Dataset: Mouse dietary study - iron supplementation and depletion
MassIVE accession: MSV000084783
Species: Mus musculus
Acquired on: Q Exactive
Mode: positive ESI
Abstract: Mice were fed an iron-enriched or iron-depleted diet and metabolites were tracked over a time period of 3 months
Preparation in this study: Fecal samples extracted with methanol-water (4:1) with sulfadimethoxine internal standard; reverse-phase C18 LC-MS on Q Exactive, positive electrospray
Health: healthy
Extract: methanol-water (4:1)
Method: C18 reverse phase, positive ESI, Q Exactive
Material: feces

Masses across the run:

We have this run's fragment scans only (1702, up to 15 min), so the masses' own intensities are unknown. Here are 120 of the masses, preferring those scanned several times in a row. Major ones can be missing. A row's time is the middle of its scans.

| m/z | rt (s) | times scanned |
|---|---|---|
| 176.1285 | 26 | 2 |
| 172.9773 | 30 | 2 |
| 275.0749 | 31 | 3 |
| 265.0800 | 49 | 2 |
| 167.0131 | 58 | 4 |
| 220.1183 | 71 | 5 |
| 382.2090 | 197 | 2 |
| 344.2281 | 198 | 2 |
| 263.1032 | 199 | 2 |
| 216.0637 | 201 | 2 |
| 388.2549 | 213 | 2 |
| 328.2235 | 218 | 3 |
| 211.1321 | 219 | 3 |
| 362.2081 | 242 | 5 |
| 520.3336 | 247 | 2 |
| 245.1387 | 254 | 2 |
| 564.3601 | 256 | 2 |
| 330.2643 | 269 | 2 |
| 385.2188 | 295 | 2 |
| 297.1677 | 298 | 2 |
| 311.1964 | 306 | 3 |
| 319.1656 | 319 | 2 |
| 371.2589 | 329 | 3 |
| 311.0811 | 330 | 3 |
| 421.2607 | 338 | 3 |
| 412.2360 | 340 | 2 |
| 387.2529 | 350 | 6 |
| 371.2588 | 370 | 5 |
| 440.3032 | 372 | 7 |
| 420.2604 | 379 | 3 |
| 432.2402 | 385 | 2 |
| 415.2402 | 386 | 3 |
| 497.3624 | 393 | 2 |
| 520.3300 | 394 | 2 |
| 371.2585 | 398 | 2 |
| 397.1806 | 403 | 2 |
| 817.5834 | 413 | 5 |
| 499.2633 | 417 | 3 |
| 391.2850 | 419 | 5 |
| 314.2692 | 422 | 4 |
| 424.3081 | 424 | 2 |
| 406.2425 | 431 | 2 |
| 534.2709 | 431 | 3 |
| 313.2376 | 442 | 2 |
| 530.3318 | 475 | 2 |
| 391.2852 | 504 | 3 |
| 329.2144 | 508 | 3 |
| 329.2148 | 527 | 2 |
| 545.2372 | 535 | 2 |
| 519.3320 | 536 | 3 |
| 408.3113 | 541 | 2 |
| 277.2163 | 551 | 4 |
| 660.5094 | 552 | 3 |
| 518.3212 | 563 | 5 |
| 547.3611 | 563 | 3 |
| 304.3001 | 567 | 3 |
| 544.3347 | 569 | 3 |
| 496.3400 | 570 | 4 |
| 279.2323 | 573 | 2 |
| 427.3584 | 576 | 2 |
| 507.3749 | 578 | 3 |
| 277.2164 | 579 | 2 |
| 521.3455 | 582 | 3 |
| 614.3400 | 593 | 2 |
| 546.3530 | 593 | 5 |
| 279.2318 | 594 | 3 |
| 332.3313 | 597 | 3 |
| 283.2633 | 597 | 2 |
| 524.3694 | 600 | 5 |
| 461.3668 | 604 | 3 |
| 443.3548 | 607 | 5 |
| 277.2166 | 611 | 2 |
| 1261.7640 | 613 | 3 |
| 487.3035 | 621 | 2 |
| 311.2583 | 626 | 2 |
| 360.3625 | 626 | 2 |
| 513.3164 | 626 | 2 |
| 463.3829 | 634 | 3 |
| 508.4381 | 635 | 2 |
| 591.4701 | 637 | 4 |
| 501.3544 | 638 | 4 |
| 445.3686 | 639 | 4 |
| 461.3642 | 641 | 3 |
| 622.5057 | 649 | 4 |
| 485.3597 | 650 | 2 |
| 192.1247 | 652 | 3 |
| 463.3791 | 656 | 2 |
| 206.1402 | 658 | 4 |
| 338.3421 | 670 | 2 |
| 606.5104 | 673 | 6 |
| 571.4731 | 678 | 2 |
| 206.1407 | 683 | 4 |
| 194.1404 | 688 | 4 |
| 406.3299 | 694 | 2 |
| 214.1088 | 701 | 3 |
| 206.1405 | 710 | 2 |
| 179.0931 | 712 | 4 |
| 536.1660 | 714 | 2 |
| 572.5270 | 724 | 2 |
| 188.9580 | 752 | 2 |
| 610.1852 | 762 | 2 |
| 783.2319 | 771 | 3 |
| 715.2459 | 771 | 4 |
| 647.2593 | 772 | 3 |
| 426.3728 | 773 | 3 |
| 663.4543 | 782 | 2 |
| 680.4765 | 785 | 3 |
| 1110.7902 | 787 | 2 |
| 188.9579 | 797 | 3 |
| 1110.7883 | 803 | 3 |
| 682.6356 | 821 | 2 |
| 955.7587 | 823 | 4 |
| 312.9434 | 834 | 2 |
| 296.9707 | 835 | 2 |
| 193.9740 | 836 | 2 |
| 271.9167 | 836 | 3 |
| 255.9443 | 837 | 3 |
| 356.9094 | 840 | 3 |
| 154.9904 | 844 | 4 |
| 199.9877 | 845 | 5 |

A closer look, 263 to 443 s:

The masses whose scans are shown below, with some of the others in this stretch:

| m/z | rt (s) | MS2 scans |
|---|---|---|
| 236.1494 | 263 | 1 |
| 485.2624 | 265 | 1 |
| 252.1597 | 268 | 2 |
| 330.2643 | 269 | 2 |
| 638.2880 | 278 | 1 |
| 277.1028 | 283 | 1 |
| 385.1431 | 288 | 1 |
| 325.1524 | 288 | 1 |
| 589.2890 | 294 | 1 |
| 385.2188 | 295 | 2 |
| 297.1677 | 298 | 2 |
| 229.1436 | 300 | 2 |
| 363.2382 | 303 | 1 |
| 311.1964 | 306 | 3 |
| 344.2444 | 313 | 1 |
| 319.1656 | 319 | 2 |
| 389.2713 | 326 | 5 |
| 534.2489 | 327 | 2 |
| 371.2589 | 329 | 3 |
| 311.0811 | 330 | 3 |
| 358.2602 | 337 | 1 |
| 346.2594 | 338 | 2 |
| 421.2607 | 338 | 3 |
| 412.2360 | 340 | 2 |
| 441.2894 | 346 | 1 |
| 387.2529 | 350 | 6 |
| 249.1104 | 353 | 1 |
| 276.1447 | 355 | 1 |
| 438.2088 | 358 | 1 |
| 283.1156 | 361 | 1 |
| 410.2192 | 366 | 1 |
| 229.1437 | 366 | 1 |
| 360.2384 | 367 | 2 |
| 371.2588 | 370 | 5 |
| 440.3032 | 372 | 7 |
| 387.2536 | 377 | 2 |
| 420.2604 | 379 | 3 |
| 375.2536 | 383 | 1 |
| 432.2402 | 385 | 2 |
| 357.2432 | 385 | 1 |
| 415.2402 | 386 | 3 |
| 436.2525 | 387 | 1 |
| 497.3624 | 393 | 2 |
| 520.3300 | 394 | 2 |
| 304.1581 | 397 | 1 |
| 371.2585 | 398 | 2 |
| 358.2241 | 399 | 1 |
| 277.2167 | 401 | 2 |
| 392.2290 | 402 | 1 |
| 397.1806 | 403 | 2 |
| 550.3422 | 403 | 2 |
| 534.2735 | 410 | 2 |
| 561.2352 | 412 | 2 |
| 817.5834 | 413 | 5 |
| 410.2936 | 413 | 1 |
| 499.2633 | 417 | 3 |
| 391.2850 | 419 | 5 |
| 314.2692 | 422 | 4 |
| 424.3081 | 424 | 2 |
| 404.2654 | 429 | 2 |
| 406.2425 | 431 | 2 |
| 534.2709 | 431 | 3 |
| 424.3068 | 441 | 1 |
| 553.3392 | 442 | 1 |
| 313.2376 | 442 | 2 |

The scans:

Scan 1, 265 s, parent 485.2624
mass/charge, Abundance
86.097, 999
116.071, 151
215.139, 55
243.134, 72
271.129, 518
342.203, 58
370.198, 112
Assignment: Small ions: 116.071 C5H10NO2+, 86.097 C5H12N+.

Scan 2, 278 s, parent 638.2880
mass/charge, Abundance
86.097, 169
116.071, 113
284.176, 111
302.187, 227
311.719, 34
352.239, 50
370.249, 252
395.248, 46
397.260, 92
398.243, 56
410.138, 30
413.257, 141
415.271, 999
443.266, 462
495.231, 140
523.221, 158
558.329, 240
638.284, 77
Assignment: Small ions: 116.071 C5H10NO2+, 86.097 C5H12N+.

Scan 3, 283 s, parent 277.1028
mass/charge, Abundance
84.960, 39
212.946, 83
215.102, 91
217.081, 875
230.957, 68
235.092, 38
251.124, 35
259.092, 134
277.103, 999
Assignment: Tentative formulas, best first: C12H22O3PS+, score 0.19. Neutral losses: H2O to 259.092, C2H4O2 to 217.081.

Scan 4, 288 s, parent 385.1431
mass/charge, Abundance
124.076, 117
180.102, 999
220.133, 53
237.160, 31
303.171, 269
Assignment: Tentative formulas, best first: C17H25N2O6S+, score 0.58. If right, neutral C17H24N2O6S, [M+H]+. Under C17H25N2O6S+: fragment formulas: 303.171 C17H23N2O3+, 220.133 C13H18NO2+, 180.102 C10H14NO2+, 124.076 C7H10NO+.

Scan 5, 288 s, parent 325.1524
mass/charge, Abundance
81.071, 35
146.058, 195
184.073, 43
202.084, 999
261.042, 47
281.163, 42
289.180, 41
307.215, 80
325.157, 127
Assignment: Tentative composition C17H22N2NaO3+. This scan alone may not settle the call.
Annotated peaks: 325.157 = C17H22N2NaO3+ (precursor); 281.163 = C16H22N2NaO+ (CO2 lost); 202.084 = C10H13NNaO2+; 146.058 = C7H9NNaO+

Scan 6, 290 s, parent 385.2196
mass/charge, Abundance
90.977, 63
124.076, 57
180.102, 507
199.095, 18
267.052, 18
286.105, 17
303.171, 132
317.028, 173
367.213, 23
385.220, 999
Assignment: Ion formula C18H34NaO7+; adduct and structure open. This ion alone may not settle the call.

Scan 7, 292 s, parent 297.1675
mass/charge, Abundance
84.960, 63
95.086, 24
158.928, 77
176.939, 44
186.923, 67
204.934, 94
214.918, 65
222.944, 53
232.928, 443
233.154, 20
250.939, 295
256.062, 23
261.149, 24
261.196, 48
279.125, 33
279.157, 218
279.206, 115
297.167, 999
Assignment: Reads as inorganic or metal-containing ion.

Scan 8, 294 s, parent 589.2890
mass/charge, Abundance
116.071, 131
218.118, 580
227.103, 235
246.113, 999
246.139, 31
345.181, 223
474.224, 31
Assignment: Tentative composition C29H41N4O9+.
Annotated peaks: 345.181 = C19H25N2O4+; 246.113 = C14H16NO3+; 227.103 = C10H15N2O4+; 218.118 = C13H16NO2+; 116.071 = C5H10NO2+

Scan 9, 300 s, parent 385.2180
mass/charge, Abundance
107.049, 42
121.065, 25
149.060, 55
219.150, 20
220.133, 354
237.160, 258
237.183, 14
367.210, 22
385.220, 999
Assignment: Tentative composition C18H34NaO7+. This ion alone may not settle the call.

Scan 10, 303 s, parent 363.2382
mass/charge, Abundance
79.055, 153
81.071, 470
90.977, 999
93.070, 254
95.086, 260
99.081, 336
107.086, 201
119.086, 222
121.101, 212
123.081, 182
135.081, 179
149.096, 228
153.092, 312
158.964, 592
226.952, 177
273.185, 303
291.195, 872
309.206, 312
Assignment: Likely formula C18H34O7 ([M+H]+, ion C18H35O7+).
Annotated peaks: 309.206 = C18H29O4+ (3 H2O lost); 291.195 = C18H27O3+; 273.185 = C18H25O2+; 153.092 = C9H13O2+; 149.096 = C10H13O+; 135.081 = C9H11O+; 123.081 = C8H11O+; 121.101 = C9H13+; 119.086 = C9H11+; 107.086 = C8H11+; 99.081 = C6H11O+; 95.086 = C7H11+; 93.070 = C7H9+; 81.071 = C6H9+; 79.055 = C6H7+

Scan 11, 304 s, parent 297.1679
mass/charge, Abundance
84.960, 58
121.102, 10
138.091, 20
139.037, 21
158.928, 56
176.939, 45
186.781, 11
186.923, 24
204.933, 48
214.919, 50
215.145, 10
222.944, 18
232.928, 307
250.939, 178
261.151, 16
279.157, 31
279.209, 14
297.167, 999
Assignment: Reads as inorganic or metal-containing ion.

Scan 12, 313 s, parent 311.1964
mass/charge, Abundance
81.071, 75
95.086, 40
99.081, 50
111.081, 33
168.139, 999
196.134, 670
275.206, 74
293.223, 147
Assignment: Likely formula C16H26N2O4 ([M+H]+, ion C16H27N2O4+).
Annotated peaks: 196.134 = C11H18NO2+; 168.139 = C10H18NO+; 99.081 = C6H11O+; 81.071 = C6H9+

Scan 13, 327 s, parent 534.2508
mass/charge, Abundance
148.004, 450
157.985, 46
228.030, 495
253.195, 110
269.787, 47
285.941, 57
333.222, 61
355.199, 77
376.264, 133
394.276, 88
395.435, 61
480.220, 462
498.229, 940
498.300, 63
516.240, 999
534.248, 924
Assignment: Tentative formulas, best first: C26H41NNaO7S+, score 0.72. If right, neutral C26H41NO7S, [M+Na]+. Under C26H41NNaO7S+: assigned ions: 516.240 C26H39NNaO6S+, 376.264 C24H35NNaO+, 253.195 C19H25+. Neutral losses: 3 H2O to 480.220.

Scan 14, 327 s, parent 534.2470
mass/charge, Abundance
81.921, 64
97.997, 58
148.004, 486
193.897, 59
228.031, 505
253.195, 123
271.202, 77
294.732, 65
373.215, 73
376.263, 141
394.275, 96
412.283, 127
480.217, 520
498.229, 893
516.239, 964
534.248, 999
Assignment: Tentative formulas, best first: C29H37NNaO7+, score 0.64; C26H41KNO8+, score 0.32. If right, neutral C29H37NO7, [M+Na]+. Under C29H37NNaO7+: peaks explained: 516.239 C29H35NNaO6+, 394.275 C26H36NO2+, 373.215 C24H30NaO2+, 253.195 C19H25+. Neutral losses: H2O to 516.239, 2 H2O to 498.229, 3 H2O to 480.217.

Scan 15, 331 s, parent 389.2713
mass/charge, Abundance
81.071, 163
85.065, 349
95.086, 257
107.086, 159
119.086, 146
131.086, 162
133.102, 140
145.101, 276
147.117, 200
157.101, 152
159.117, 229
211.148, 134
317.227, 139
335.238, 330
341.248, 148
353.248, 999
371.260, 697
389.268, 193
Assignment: Likely formula C24H40O6 ([M+H-2H2O]+, ion C24H37O4+).
Ranked candidates: 11% 3beta,7alpha,12alpha-Trihydroxychol-5-en-24-oic Acid, CC(CCC(=O)O)C1CCC2C3C(O)C=C4CC(O)CCC4(C)C3CC(O)C12C as [M+H-H2O]+; 5% CC(CCC(=O)O)C1CCC2C3C(O)C(O)C4CC(O)CCC4(C)C3CC(O)C12C as [M+H-2H2O]+; 4% CC(CCC(=O)O)C1CCC2C3C(=O)C(O)C4CC(O)CCC4(C)C3CCC12C as [M+H-H2O]+; 80% other
Annotated peaks: 389.268 = C24H37O4+ (precursor); 371.260 = C24H35O3+ (H2O lost); 353.248 = C24H33O2+ (2 H2O lost); 341.248 = C23H33O2+ (CH4O2 lost); 335.238 = C24H31O+ (3 H2O lost); 317.227 = C24H29+; 211.148 = C16H19+; 159.117 = C12H15+; 157.101 = C12H13+; 147.117 = C11H15+; 145.101 = C11H13+; 133.102 = C10H13+; 131.086 = C10H11+; 119.086 = C9H11+; 107.086 = C8H11+; 95.086 = C7H11+; 85.065 = C5H9O+; 81.071 = C6H9+

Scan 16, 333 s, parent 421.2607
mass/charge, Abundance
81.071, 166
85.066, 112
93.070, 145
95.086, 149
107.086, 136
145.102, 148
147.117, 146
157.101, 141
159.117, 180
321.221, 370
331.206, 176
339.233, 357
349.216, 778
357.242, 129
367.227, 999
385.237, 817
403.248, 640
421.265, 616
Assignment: Small ions: 159.117 C12H15+, 157.101 C12H13+, 147.117 C11H15+, 145.102 C11H13+, 107.086 C8H11+, 95.086 C7H11+, 93.070 C7H9+, 85.066 C5H9O+, 81.071 C6H9+.

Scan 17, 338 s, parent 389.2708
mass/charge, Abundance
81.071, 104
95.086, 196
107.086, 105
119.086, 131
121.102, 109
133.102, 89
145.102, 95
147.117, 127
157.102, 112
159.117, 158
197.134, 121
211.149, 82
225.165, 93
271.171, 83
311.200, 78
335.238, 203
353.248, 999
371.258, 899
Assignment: Likely formula C24H40O6 ([M+H-2H2O]+, ion C24H37O4+).
Ranked candidates: 11% 3beta,7alpha,12alpha-Trihydroxychol-5-en-24-oic Acid, CC(CCC(=O)O)C1CCC2C3C(O)C=C4CC(O)CCC4(C)C3CC(O)C12C as [M+H-H2O]+; 5% CC(CCC(=O)O)C1CCC2C3C(O)C(O)C4CC(O)CCC4(C)C3CC(O)C12C as [M+H-2H2O]+; 4% CC(CCC(=O)O)C1CCC2C3C(=O)C(O)C4CC(O)CCC4(C)C3CCC12C as [M+H-H2O]+; 80% other
Annotated peaks: 371.258 = C24H35O3+ (H2O lost); 353.248 = C24H33O2+ (2 H2O lost); 335.238 = C24H31O+ (3 H2O lost); 311.200 = C21H27O2+; 271.171 = C18H23O2+; 225.165 = C17H21+; 211.149 = C16H19+; 197.134 = C15H17+; 159.117 = C12H15+; 157.102 = C12H13+; 147.117 = C11H15+; 145.102 = C11H13+; 133.102 = C10H13+; 121.102 = C9H13+; 119.086 = C9H11+; 107.086 = C8H11+; 95.086 = C7H11+; 81.071 = C6H9+

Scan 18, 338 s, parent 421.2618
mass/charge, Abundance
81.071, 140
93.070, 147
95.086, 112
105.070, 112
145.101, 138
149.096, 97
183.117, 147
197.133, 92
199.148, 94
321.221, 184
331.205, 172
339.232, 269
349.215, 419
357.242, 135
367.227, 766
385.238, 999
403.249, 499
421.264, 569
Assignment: Small ions: 145.101 C11H13+, 105.070 C8H9+, 95.086 C7H11+, 93.070 C7H9+, 81.071 C6H9+.

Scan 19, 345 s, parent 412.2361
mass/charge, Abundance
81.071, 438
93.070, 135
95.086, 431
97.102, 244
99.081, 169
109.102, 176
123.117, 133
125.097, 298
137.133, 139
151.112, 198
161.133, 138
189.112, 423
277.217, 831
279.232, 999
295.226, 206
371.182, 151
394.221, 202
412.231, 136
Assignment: Tentative composition C18H38NO7S+.
Annotated peaks: 189.112 = C9H17O4+; 161.133 = C12H17+; 151.112 = C10H15O+; 137.133 = C10H17+; 125.097 = C8H13O+; 123.117 = C9H15+; 109.102 = C8H13+; 99.081 = C6H11O+; 97.102 = C7H13+; 95.086 = C7H11+; 93.070 = C7H9+; 81.071 = C6H9+

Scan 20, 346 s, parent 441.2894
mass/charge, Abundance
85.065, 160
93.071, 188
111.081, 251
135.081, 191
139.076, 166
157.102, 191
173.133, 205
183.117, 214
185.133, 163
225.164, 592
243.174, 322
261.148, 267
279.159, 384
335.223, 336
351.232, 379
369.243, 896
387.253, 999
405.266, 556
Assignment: Small ions: 173.133 C13H17+, 157.102 C12H13+, 111.081 C7H11O+, 93.071 C7H9+, 85.065 C5H9O+.

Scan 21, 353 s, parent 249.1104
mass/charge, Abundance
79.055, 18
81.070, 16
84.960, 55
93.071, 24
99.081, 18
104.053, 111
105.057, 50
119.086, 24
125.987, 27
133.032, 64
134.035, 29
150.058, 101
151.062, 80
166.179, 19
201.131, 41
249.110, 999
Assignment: Small ions: 151.062 C6H7N4O+, 119.086 C9H11+, 99.081 C6H11O+, 93.071 C7H9+, 81.070 C6H9+, 79.055 C6H7+.

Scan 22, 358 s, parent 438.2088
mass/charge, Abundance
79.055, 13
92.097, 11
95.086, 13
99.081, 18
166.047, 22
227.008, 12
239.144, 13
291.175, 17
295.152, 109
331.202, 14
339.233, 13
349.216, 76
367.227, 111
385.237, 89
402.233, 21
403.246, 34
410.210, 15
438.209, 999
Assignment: Neutral losses: HCl to 402.233. Small ions: 99.081 C6H11O+, 95.086 C7H11+, 79.055 C6H7+.

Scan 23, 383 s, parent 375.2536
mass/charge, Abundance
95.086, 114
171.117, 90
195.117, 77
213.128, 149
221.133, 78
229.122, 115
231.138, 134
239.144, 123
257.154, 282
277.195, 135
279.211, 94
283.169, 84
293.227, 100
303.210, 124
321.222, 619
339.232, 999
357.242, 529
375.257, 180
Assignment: Ion formula C23H35O4+; adduct and structure open. Class: Steroids and steroid derivatives.
Ranked candidates: 40% CC(CC(=O)O)C1CCC2C3C(=O)CC4CC(O)CCC4(C)C3CC(O)C12C as [M+H-H2O]+; 7% CC12CCC(O)CC1CCC1C2CC(O)C2(C)C(C3=CC(=O)OC3)CCC12 as [M+H]+; 4% Digitoxigenin, CC12CCC(O)CC1CCC1C2CCC2(C)C(C3=CC(=O)OC3)CCC12O as [M+H]+; 3% CC12CCC(O)CC1CC(=O)C1C2CC(O)C2(C)C(CCCC(=O)O)CCC12 as [M+H-H2O]+; 46% other
Annotated peaks: 375.257 = C23H35O4+ (precursor); 339.232 = C23H31O2+ (2 H2O lost); 321.222 = C23H29O+ (3 H2O lost); 293.227 = C22H29+; 279.211 = C21H27+; 257.154 = C17H21O2+; 231.138 = C15H19O2+; 213.128 = C15H17O+; 195.117 = C15H15+; 171.117 = C13H15+; 95.086 = C7H11+

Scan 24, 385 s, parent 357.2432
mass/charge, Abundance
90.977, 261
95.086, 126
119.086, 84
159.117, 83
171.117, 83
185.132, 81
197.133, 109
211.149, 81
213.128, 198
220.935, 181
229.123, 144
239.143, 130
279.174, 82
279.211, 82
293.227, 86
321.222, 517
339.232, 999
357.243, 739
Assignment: Ion formula C23H33O3+; adduct and structure open.
Annotated peaks: 357.243 = C23H33O3+ (precursor); 339.232 = C23H31O2+ (H2O lost); 321.222 = C23H29O+ (2 H2O lost); 293.227 = C22H29+ (CH2O2 + H2O lost); 279.211 = C21H27+ (C2H6O3 lost); 279.174 = C20H23O+; 239.143 = C17H19O+; 229.123 = C15H17O2+; 213.128 = C15H17O+; 211.149 = C16H19+; 197.133 = C15H17+; 185.132 = C14H17+; 171.117 = C13H15+; 159.117 = C12H15+; 119.086 = C9H11+; 95.086 = C7H11+

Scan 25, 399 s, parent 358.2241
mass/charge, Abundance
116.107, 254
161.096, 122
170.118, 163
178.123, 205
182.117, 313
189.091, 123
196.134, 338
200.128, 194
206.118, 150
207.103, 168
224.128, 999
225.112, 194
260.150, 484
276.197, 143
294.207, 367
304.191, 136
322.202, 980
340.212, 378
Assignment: Likely formula C18H31NO6 ([M+H]+, ion C18H32NO6+).
Annotated peaks: 340.212 = C18H30NO5+ (H2O lost); 322.202 = C18H28NO4+ (2 H2O lost); 304.191 = C18H26NO3+ (3 H2O lost); 294.207 = C17H28NO3+ (CH2O2 + H2O lost); 276.197 = C17H26NO2+; 260.150 = C12H22NO5+ (C6H10O lost); 225.112 = C12H17O4+; 224.128 = C12H18NO3+; 196.134 = C11H18NO2+; 189.091 = C12H13O2+; 182.117 = C10H16NO2+; 178.123 = C11H16NO+; 170.118 = C9H16NO2+; 161.096 = C11H13O+; 116.107 = C6H14NO+

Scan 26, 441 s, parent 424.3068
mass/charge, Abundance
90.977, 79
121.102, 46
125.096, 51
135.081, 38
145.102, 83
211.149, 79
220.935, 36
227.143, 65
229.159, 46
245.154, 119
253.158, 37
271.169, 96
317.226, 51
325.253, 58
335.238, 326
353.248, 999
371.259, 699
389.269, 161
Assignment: Ion formula C24H42NO5+; adduct and structure open. Class: Steroids and steroid derivatives.
Annotated peaks: 389.269 = C24H37O4+ (H2O + NH3 lost); 371.259 = C24H35O3+ (2 H2O + NH3 lost); 353.248 = C24H33O2+; 335.238 = C24H31O+; 325.253 = C23H33O+; 229.159 = C16H21O+; 211.149 = C16H19+; 145.102 = C11H13+; 125.096 = C8H13O+; 121.102 = C9H13+

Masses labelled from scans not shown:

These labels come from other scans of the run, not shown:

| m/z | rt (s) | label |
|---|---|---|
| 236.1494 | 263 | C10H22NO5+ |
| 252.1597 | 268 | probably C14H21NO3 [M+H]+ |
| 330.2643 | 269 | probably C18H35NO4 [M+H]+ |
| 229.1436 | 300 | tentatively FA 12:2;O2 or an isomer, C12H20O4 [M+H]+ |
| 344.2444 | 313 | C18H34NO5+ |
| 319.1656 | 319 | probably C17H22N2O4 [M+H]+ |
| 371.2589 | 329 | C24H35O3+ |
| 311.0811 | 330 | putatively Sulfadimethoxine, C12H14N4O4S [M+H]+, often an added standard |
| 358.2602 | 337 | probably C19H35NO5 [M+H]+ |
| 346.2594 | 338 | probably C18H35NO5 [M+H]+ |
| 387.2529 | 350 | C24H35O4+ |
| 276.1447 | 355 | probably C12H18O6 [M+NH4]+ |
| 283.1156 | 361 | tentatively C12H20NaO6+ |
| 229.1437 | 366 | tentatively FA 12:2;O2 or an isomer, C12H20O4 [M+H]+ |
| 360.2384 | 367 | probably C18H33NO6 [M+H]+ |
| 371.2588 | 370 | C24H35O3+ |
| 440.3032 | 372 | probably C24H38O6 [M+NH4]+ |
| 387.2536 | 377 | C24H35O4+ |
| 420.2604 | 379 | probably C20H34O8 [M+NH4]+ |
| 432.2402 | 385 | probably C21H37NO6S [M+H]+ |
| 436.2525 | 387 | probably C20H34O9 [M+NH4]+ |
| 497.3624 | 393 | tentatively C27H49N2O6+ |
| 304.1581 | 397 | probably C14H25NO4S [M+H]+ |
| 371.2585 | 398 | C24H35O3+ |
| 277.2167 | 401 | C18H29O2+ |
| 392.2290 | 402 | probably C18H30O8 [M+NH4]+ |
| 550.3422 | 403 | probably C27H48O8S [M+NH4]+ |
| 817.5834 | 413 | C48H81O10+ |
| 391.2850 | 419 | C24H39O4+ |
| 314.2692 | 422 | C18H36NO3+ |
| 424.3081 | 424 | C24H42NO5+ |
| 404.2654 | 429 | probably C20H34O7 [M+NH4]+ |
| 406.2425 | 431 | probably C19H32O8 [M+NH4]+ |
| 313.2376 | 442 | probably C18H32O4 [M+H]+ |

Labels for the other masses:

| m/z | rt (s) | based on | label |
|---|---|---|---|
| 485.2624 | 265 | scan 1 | unknown |
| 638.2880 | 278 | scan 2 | unknown |
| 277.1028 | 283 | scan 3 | unknown |
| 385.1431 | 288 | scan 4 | unknown |
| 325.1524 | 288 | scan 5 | tentatively C17H22N2NaO3+ |
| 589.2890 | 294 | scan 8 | tentatively C29H41N4O9+ |
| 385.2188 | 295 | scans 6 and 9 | probably C18H34NaO7+ |
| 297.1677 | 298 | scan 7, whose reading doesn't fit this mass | unknown |
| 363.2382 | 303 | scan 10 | probably C18H34O7 [M+H]+ |
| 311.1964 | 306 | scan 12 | probably C16H26N2O4 [M+H]+ |
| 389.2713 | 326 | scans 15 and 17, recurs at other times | probably C24H40O6 [M+H-2H2O]+ (perhaps background, or a peak's tail) |
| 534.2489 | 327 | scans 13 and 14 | unknown |
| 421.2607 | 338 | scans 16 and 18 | unknown |
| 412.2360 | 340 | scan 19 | tentatively C18H38NO7S+ |
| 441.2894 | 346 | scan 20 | unknown |
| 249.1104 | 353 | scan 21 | unknown |
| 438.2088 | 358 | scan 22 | unknown |
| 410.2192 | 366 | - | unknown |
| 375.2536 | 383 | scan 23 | C23H35O4+ |
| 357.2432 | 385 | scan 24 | C23H33O3+ |
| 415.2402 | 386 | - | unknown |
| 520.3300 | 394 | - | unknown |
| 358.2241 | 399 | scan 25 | probably C18H31NO6 [M+H]+ |
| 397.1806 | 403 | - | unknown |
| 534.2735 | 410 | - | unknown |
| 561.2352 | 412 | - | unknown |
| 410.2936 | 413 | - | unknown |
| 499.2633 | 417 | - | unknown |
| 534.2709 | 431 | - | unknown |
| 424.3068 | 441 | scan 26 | C24H42NO5+ |
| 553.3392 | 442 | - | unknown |